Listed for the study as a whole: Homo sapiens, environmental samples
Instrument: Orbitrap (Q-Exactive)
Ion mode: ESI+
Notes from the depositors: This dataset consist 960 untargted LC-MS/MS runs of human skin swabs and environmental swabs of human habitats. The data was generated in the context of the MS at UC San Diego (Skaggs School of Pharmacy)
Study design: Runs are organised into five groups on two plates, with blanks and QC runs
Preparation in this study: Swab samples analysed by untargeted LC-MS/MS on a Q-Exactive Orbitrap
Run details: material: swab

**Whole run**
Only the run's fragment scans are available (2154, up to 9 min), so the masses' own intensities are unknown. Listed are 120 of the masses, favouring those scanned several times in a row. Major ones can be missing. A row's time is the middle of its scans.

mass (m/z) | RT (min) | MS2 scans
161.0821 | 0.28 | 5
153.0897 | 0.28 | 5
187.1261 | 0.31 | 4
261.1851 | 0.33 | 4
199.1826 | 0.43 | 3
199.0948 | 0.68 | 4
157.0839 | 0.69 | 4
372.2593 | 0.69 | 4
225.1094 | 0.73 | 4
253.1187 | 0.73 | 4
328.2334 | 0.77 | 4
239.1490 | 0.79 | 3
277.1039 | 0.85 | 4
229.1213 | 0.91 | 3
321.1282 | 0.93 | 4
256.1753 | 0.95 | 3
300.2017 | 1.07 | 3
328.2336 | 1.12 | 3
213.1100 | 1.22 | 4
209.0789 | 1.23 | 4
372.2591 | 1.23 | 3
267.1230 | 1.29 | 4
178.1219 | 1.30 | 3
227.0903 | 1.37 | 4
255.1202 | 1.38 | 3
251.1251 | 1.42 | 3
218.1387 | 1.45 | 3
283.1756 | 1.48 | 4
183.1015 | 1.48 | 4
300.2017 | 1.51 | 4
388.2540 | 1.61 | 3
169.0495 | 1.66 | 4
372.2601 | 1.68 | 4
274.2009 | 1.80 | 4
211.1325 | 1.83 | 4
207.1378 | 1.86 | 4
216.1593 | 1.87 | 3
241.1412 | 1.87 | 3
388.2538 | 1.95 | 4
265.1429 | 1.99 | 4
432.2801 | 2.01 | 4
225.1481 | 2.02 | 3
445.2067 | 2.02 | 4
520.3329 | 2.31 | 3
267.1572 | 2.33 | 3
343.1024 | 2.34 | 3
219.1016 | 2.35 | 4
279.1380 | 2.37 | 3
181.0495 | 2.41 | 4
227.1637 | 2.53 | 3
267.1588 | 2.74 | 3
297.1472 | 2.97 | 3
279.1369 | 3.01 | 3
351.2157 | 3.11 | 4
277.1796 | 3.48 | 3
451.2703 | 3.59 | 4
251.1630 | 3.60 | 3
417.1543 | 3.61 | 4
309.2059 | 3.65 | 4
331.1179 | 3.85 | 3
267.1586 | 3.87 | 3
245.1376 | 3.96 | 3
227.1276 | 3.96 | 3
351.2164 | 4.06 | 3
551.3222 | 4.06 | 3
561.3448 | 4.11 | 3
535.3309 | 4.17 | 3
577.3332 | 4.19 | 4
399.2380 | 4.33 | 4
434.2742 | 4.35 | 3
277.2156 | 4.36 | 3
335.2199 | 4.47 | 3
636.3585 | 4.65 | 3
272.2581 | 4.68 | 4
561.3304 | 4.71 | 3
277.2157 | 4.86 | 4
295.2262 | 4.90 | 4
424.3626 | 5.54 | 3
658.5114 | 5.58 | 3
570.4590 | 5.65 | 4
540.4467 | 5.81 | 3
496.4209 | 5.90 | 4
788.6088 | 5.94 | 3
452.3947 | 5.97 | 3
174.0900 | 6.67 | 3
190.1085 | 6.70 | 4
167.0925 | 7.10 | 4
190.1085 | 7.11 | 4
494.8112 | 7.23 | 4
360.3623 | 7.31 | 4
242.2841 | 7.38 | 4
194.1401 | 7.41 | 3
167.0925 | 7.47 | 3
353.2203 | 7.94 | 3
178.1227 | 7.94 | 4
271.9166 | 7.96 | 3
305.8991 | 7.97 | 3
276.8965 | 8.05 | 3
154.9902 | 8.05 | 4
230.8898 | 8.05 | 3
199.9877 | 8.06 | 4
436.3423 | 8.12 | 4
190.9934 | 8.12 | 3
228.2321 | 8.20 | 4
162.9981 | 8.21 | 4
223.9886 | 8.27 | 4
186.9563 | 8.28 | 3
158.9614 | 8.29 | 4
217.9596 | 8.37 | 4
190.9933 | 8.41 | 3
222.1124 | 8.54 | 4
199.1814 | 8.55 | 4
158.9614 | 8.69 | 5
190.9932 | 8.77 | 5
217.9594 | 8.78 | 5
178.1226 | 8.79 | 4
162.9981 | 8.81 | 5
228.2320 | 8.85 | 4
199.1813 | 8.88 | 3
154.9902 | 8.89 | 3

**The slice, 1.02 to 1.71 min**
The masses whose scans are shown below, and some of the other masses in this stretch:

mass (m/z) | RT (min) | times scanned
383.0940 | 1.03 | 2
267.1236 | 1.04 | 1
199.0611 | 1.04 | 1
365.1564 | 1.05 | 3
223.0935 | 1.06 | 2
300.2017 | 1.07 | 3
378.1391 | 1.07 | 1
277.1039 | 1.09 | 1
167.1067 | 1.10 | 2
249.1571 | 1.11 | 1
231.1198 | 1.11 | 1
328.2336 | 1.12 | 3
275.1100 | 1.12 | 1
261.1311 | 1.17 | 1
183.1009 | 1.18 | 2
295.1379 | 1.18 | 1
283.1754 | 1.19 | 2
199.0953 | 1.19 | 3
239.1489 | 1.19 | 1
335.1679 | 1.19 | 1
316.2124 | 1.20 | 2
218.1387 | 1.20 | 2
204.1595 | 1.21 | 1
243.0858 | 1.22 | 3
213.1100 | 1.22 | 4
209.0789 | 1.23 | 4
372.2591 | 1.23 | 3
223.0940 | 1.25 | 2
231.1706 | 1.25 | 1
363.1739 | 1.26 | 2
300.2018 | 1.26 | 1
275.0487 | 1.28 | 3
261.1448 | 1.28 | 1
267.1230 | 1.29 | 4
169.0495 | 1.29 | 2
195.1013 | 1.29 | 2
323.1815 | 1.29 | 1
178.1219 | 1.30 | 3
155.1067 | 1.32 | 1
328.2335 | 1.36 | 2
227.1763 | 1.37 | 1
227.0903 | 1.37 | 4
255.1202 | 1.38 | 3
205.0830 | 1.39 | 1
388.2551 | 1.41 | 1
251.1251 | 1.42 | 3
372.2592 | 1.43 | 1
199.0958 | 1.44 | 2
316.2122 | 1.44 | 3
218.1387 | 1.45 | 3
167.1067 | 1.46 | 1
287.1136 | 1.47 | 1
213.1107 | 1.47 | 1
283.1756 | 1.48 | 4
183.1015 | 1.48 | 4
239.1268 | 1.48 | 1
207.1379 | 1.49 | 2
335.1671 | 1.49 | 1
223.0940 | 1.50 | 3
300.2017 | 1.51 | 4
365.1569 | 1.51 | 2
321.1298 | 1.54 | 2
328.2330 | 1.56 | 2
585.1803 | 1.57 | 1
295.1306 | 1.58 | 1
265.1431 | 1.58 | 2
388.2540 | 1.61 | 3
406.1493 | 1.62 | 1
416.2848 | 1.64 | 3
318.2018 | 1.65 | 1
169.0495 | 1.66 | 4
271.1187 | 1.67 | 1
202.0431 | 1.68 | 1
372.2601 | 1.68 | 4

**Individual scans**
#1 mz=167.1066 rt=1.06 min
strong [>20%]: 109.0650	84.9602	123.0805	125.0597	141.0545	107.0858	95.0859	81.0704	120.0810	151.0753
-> Neutral losses: C3H6 to 125.0597, C2H4O2 to 107.0858. Fragments with one fitting formula: 125.0597 C7H9O2+, 120.0810 C8H10N+, 109.0650 C7H9O+, 107.0858 C8H11+, 95.0859 C7H11+, 81.0704 C6H9+. Often a marker: 120.0810 (phenylalanine immonium); isomers are possible.

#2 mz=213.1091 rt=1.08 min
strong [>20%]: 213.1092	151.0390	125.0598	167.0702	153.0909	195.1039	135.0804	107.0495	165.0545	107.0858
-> Best ion formula, uncertain: C9H18NaO4+. The call may need more than this one scan.

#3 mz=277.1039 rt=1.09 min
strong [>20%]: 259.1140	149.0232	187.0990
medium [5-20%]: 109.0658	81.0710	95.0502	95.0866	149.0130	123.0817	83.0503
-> No confident match or formula.

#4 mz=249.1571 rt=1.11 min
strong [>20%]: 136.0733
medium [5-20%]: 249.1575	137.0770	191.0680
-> Best ion formula, uncertain: C12H22N2NaO2+. This ion alone may not settle the call.
Peak assignments: 249.1575 = precursor; 136.0733 = C6H11NNaO+

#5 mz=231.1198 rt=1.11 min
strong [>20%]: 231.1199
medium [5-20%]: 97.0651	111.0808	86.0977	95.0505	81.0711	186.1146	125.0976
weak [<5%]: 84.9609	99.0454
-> Unknown.

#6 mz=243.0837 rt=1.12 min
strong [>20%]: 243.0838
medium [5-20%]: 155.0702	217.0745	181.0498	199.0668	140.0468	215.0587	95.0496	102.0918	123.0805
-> Unassigned.

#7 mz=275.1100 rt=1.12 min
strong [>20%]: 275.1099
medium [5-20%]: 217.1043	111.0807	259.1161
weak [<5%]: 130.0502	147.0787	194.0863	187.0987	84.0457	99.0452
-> Best ion formula, uncertain: C10H20NaO7+. A better scan would help confirm this.

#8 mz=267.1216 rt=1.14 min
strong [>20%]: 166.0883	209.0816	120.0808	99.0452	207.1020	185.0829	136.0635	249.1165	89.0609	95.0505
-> Neutral losses: C2H4O2 to 207.1020. Fragments with one fitting formula: 120.0808 C8H10N+. Often a marker: 120.0808 (phenylalanine immonium); isomers are possible.

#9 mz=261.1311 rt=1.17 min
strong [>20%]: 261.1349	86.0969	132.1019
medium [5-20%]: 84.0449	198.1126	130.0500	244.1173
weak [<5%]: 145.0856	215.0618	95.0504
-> Fragments with one fitting formula: 86.0969 C5H12N+, 84.0449 C4H6NO+. Often a marker: 86.0969 (leucine or isoleucine immonium), 84.0449 (glutamate or glutamine fragment); isomers are possible.

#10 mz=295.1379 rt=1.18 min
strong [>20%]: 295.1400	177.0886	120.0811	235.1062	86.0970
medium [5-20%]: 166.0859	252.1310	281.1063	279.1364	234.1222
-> Fragments with one fitting formula: 86.0970 C5H12N+. Often a marker: 86.0970 (leucine or isoleucine immonium); isomers are possible.

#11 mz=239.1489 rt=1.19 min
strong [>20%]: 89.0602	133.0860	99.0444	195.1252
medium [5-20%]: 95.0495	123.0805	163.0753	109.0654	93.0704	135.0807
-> [M+H]+ of C10H22O6; a weak lead is pentaethylene glycol, OCCOCCOCCOCCOCCO or something close to it. A better scan would help confirm this.
Peak assignments: 133.0860 = C6H13O3+; 109.0654 = C7H9O+; 99.0444 = C5H7O2+; 95.0495 = C6H7O+; 93.0704 = C7H9+; 89.0602 = C4H9O2+
Structure candidates for C10H22O6 [M+H]+, most likely first: pentaethylene glycol, OCCOCCOCCOCCOCCO, p=0.38; none of these, p=0.62

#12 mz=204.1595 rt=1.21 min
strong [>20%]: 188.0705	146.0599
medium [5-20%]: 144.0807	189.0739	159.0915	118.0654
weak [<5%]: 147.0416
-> Best ion formula, uncertain: C10H22NO3+. A better scan would help confirm this. Some main peaks are unassigned, so the spectrum may be mixed.

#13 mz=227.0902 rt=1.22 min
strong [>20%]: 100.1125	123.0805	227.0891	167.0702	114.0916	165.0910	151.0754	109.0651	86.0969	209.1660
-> Neutral losses: C2H4O2 to 167.0702. Fragments with one fitting formula: 109.0651 C7H9O+.

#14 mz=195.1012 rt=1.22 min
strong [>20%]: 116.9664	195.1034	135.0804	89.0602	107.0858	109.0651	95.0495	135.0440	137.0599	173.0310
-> Fragments with one fitting formula: 109.0651 C7H9O+, 107.0858 C8H11+, 95.0495 C6H7O+, 89.0602 C4H9O2+. Often a marker: 89.0602 (polyethylene glycol unit); isomers are possible.

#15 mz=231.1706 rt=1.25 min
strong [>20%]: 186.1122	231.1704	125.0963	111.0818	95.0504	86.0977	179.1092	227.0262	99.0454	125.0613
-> Ion formula C11H23N2O3+; adduct and structure open. A better scan would help confirm this.

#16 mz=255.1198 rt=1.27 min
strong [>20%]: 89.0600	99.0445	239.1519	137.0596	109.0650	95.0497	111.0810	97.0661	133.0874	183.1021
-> Fragments with one fitting formula: 111.0810 C7H11O+, 99.0445 C5H7O2+, 89.0600 C4H9O2+. Often a marker: 89.0600 (polyethylene glycol unit); isomers are possible.

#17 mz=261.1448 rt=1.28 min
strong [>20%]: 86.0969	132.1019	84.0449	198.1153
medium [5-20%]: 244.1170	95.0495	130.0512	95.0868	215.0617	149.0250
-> [M+H]+ of C11H20N2O5; a weak lead is gamma-Glutamylleucine, CC(C)CC(NC(=O)CCC(N)C(=O)O)C(=O)O or something close to it. Likely class: Carboxylic acids and derivatives. A better scan would help confirm this.
Peak assignments: 244.1170 = C11H18NO5+; 132.1019 = C6H14NO2+; 95.0495 = C6H7O+; 86.0969 = C5H12N+; 84.0449 = C4H6NO+

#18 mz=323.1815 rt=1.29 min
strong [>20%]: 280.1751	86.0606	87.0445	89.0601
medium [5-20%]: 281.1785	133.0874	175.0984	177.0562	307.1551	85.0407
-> Formula candidates: C13H27N2O7+, score 0.29. Neutral losses: HNCO to 280.1751. Fragments with one fitting formula: 89.0601 C4H9O2+, 87.0445 C4H7O2+, 86.0606 C4H8NO+. Often a marker: 89.0601 (polyethylene glycol unit); isomers are possible.

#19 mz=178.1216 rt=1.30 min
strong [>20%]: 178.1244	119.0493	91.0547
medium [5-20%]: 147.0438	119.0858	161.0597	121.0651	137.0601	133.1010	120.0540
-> Formula candidates: C11H16NO+, score 0.43. Neutral losses: CH3NO to 133.1010, C3H9N to 119.0493. Fragments with one fitting formula: 133.1010 C10H13+, 121.0651 C8H9O+, 119.0858 C9H11+, 91.0547 C7H7+. Often a marker: 91.0547 (benzyl or tropylium); isomers are possible.

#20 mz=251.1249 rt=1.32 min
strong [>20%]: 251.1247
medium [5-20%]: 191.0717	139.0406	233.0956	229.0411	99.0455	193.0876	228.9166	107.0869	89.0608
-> Best ion formula, uncertain: C12H20NaO4+. A better scan would help confirm this.

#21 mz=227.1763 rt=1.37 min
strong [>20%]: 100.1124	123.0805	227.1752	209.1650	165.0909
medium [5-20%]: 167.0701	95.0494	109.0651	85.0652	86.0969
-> C12H23N2O2+; most likely C12H22N2O2 as [M+H]+. No structure assigned.
Peak assignments: 227.1752 = precursor; 209.1650 = C12H21N2O+; 109.0651 = C7H9O+; 100.1124 = C6H14N+; 95.0494 = C6H7O+; 86.0969 = C5H12N+; 85.0652 = C5H9O+
Structure candidates for C12H22N2O2 [M+H]+, most likely first: 1,8-diazacyclotetradecane-2,7-dione, O=C1CCCCC(=O)NCCCCCCN1, p=0.36; none of these, p=0.64

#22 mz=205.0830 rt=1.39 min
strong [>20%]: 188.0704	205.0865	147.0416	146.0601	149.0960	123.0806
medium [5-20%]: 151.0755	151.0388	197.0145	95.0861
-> Fragments with one fitting formula: 95.0861 C7H11+.

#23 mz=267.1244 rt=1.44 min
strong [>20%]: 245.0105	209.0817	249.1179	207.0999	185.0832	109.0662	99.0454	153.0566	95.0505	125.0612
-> Unassigned.

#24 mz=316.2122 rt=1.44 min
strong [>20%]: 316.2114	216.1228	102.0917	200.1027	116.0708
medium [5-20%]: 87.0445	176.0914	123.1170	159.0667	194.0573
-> [M+H]+ of C16H29NO5; a weak lead is COC(=O)CCC(=O)OCCN1C(C)(C)CC(O)CC1(C)C or something close to it.
Peak assignments: 316.2114 = precursor; 216.1228 = C10H18NO4+; 176.0914 = C7H14NO4+; 123.1170 = C9H15+; 116.0708 = C5H10NO2+; 102.0917 = C5H12NO+; 87.0445 = C4H7O2+
Structure candidates for C16H29NO5 [M+H]+, most likely first: COC(=O)CCC(=O)OCCN1C(C)(C)CC(O)CC1(C)C, p=0.35; C=C(CC(=O)OC)OOCCN1C(C)(C)CC(O)CC1(C)C, p=0.05; none of these, p=0.60

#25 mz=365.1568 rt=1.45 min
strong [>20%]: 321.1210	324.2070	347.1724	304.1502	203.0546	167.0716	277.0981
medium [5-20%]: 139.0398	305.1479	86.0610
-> Fragments with one fitting formula: 139.0398 C7H7O3+.

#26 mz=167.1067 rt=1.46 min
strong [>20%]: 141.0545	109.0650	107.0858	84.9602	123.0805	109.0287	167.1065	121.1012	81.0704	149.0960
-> C10H15O2+; most likely C10H14O2 as [M+H]+. No structure assigned.
Peak assignments: 167.1065 = precursor; 149.0960 = C10H13O+; 109.0650 = C7H9O+; 109.0287 = C6H5O2+; 107.0858 = C8H11+; 81.0704 = C6H9+

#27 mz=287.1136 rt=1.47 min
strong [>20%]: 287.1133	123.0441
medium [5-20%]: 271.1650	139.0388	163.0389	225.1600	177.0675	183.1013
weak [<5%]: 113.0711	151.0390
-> Best ion formula, uncertain: C13H19O7+. A better scan would help confirm this.
Peak assignments: 287.1133 = precursor; 183.1013 = C10H15O3+; 151.0390 = C8H7O3+; 139.0388 = C7H7O3+; 123.0441 = C7H7O2+

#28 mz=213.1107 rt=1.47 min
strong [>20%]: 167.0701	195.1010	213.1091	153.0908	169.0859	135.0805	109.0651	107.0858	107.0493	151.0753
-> Neutral losses: H2O to 195.1010, C2H6O to 167.0701, C2H4O2 to 153.0908. Fragments with one fitting formula: 109.0651 C7H9O+, 107.0858 C8H11+, 107.0493 C7H7O+.

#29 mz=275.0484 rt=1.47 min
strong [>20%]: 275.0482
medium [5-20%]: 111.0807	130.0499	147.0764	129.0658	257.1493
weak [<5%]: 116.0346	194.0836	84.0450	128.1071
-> Best ion formula, uncertain: C13H11N2O3S+. A better scan would help confirm this.

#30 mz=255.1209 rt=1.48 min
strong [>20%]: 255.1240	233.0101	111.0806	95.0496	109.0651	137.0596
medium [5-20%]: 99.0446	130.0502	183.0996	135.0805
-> Fragments with one fitting formula: 111.0806 C7H11O+, 99.0446 C5H7O2+.

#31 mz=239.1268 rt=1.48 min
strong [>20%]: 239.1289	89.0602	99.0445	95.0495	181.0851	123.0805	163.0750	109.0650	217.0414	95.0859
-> Ion formula C13H19O4+; adduct and structure open. A better scan would help confirm this.
Peak assignments: 239.1289 = precursor; 181.0851 = C10H13O3+; 163.0750 = C10H11O2+; 109.0650 = C7H9O+; 99.0445 = C5H7O2+; 95.0859 = C7H11+; 95.0495 = C6H7O+; 89.0602 = C4H9O2+

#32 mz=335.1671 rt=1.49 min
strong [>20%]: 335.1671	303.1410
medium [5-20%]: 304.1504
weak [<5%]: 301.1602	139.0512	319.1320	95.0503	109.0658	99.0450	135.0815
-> Best ion formula, uncertain: C13H28NaO8+.
Peak assignments: 335.1671 = precursor; 303.1410 = C12H24NaO7+; 109.0658 = C7H9O+; 99.0450 = C5H7O2+
Structure candidates for C13H28O8 [M+Na]+, most likely first: COC(OC)C(CO)(CO)CC(CO)(CO)C(OC)OC, p=0.14; none of these, p=0.86

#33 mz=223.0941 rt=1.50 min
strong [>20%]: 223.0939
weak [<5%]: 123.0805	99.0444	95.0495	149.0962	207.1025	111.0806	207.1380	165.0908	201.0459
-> C10H16NaO4+; most likely C10H16O4 as [M+Na]+. No structure assigned.
Peak assignments: 223.0939 = precursor; 165.0908 = C10H13O2+; 149.0962 = C10H13O+; 111.0806 = C7H11O+; 99.0444 = C5H7O2+; 95.0495 = C6H7O+

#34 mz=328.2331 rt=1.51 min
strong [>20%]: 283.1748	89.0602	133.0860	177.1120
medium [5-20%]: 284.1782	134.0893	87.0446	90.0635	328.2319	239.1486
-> Tentatively CCOCCOCCOCCOCCOCCOCCO (C14H30O7, [M+NH4]+). Likely class: Organooxygen compounds.
Peak assignments: 328.2319 = precursor; 283.1748 = C12H27O7+; 239.1486 = C10H23O6+; 177.1120 = C8H17O4+; 133.0860 = C6H13O3+; 89.0602 = C4H9O2+; 87.0446 = C4H7O2+
Structure candidates for C14H30O7 [M+NH4]+, most likely first: CCOCCOCCOCCOCCOCCOCCO, p=0.62; none of these, p=0.38

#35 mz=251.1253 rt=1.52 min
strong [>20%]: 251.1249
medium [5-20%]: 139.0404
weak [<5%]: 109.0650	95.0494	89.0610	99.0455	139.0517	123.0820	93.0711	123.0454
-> C12H20NaO4+; most likely C12H20O4 as [M+Na]+. No structure assigned.

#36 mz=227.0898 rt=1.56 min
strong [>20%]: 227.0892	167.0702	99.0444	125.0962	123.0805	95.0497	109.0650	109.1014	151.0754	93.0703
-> Fragments with one fitting formula: 109.1014 C8H13+, 109.0650 C7H9O+, 99.0444 C5H7O2+.

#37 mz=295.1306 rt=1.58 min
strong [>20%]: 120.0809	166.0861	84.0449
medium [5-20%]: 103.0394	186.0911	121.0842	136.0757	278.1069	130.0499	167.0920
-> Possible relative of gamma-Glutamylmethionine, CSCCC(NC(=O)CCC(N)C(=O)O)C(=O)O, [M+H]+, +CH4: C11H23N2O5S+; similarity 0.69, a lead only. Formula candidates: C11H23N2O5S+, score 0.25. Fragments with one fitting formula: 130.0499 C5H8NO3+, 120.0809 C8H10N+, 103.0394 C4H7O3+, 84.0449 C4H6NO+. Often a marker: 120.0809 (phenylalanine immonium), 84.0449 (glutamate or glutamine fragment); isomers are possible.

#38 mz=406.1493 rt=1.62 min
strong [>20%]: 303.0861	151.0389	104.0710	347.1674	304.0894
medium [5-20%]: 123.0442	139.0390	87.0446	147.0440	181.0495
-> C20H24NO8+; most likely C20H23NO8 as [M+H]+. No structure assigned.
Peak assignments: 303.0861 = C16H15O6+; 181.0495 = C9H9O4+; 151.0389 = C8H7O3+; 147.0440 = C9H7O2+; 139.0390 = C7H7O3+; 123.0442 = C7H7O2+; 104.0710 = C4H10NO2+; 87.0446 = C4H7O2+
Structure candidates for C20H23NO8 [M+H]+, most likely first: O=C(O)CCCNCc1c(O)cc(O)c2c1OC(c1ccc(O)c(O)c1)C(O)C2 (in silico), p=0.14; none of these, p=0.86

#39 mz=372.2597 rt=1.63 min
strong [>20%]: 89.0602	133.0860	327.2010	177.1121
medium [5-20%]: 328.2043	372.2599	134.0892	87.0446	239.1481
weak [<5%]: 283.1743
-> C16H38NO8+; most likely C16H34O8 as [M+NH4]+. No structure assigned. Likely class: Organooxygen compounds.
Peak assignments: 372.2599 = precursor; 327.2010 = C14H31O8+; 283.1743 = C12H27O7+; 239.1481 = C10H23O6+; 177.1121 = C8H17O4+; 133.0860 = C6H13O3+; 89.0602 = C4H9O2+; 87.0446 = C4H7O2+

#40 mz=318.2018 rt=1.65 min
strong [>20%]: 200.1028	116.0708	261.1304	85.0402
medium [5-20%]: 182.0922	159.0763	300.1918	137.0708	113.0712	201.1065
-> Best ion formula, uncertain: C14H28N3O5+.
Peak assignments: 300.1918 = C14H26N3O4+; 200.1028 = C8H14N3O3+; 159.0763 = C6H11N2O3+; 137.0708 = C7H9N2O+; 116.0708 = C5H10NO2+; 113.0712 = C5H9N2O+; 85.0402 = C3H5N2O+

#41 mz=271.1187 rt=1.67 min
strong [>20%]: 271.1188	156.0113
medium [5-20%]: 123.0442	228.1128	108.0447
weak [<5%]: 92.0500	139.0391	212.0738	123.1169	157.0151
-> Neutral losses: HNCO to 228.1128. Fragments with one fitting formula: 139.0391 C7H7O3+, 123.1169 C9H15+, 123.0442 C7H7O2+, 108.0447 C6H6NO+, 92.0500 C6H6N+.

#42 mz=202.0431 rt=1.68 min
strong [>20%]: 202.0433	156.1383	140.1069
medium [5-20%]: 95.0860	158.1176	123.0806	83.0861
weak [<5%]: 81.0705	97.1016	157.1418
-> No annotation.

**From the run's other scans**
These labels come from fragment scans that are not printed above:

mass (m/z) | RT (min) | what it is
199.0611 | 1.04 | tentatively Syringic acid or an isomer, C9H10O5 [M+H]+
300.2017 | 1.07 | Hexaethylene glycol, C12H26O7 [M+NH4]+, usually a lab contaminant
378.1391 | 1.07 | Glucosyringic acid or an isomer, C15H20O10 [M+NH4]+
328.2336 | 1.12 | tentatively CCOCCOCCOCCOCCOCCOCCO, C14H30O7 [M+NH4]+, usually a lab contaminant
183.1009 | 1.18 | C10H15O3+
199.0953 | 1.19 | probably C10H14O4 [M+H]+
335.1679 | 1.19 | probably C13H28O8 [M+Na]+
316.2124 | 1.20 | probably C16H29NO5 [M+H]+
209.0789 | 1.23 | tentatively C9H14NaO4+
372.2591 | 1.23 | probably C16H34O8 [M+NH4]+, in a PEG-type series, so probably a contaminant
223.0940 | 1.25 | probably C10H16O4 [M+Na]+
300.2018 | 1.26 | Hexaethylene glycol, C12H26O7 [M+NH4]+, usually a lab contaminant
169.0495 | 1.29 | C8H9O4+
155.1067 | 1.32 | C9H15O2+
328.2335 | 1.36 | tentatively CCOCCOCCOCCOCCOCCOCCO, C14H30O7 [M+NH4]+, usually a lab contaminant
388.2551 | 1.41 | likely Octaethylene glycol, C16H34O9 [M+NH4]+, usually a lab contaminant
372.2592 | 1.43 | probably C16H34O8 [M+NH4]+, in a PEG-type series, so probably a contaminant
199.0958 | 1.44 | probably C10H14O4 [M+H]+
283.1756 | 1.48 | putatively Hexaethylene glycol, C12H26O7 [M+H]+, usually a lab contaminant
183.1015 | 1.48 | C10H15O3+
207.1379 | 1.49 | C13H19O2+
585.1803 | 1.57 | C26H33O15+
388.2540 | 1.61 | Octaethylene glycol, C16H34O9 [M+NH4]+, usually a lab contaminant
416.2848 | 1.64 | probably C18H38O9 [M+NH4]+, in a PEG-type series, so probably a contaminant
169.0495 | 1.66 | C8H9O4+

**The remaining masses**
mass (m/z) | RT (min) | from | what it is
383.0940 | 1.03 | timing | probably [M+Na]+ of the molecule that gives 378.1391 (Glucosyringic acid or an isomer)
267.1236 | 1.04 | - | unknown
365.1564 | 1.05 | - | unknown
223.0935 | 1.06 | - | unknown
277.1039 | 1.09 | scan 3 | unknown
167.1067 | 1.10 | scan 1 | unknown
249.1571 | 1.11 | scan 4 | tentatively C12H22N2NaO2+
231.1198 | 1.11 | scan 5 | unknown
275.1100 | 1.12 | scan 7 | tentatively C10H20NaO7+
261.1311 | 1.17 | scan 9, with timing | probably [M+Na]+ of the molecule that gives 239.1489 (tentatively pentaethylene glycol or an isomer), usually a lab contaminant
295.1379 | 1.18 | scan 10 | unknown
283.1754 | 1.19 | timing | probably [M+H]+ of the molecule that gives 300.2018 (Hexaethylene glycol), usually a lab contaminant
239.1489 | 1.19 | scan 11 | tentatively pentaethylene glycol or an isomer, C10H22O6 [M+H]+, usually a lab contaminant
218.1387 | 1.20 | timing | probably [M+NH4]+ of the molecule that gives 223.0940 (C10H16O4)
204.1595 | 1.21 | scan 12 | tentatively C10H22NO3+ (the spectrum may be mixed)
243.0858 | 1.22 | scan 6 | unknown
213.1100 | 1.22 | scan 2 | tentatively C9H18NaO4+
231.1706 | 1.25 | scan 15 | probably C11H23N2O3+
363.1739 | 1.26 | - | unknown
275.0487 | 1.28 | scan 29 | tentatively C13H11N2O3S+
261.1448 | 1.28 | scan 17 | tentatively gamma-Glutamylleucine or an isomer, C11H20N2O5 [M+H]+
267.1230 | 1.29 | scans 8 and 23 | unknown
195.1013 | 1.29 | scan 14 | unknown
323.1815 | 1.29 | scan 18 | unknown
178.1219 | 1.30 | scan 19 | unknown
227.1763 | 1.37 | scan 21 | probably C12H22N2O2 [M+H]+
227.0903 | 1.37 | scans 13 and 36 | unknown
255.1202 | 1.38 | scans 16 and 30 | unknown
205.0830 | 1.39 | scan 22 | unknown
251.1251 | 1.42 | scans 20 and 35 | probably C12H20O4 [M+Na]+
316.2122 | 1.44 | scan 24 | tentatively COC(=O)CCC(=O)OCCN1C(C)(C)CC(O)CC1(C)C or an isomer, C16H29NO5 [M+H]+, usually a lab contaminant
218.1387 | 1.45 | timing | probably [M+NH4]+ of the molecule that gives 223.0940 (C10H16O4)
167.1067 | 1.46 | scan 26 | probably C10H14O2 [M+H]+
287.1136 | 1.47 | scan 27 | tentatively C13H19O7+
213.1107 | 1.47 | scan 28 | unknown
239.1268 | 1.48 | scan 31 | probably C13H19O4+
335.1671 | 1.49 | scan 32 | tentatively C13H28NaO8+
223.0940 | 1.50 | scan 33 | probably C10H16O4 [M+Na]+
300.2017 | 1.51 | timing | probably [M+NH4]+ of the molecule that gives 283.1756 (putatively Hexaethylene glycol), usually a lab contaminant
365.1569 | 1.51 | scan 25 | unknown
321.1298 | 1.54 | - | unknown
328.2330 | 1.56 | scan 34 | tentatively CCOCCOCCOCCOCCOCCOCCO, C14H30O7 [M+NH4]+, usually a lab contaminant
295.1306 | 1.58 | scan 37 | unknown
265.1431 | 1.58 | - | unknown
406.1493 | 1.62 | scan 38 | probably C20H23NO8 [M+H]+
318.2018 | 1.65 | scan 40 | tentatively C14H28N3O5+
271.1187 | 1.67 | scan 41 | unknown
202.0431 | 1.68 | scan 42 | unknown
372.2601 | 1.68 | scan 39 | probably C16H34O8 [M+NH4]+, in a PEG-type series, so probably a contaminant

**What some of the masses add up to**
- At 1.07 min, 2 masses probably come from one molecule, Glucosyringic acid or an isomer (C15H20O10): 378.1391 [M+NH4]+ and 383.0940 [M+Na]+.
- At 1.19 min, 2 masses probably come from one molecule, tentatively pentaethylene glycol or an isomer (C10H22O6), usually a lab contaminant: 239.1489 [M+H]+ and 261.1311 [M+Na]+.
- At 1.25 min, 2 masses probably come from one molecule, C10H16O4: 223.0940 [M+Na]+ and 218.1387 [M+NH4]+.
- At 1.26 min, 2 masses probably come from one molecule, Hexaethylene glycol (C12H26O7), usually a lab contaminant: 300.2018 [M+NH4]+ and 283.1754 [M+H]+.
- At 1.48 min, 2 masses probably come from one molecule, putatively Hexaethylene glycol (C12H26O7), usually a lab contaminant: 283.1756 [M+H]+ and 300.2017 [M+NH4]+.
- At 1.50 min, 2 masses probably come from one molecule, C10H16O4: 223.0940 [M+Na]+ and 218.1387 [M+NH4]+.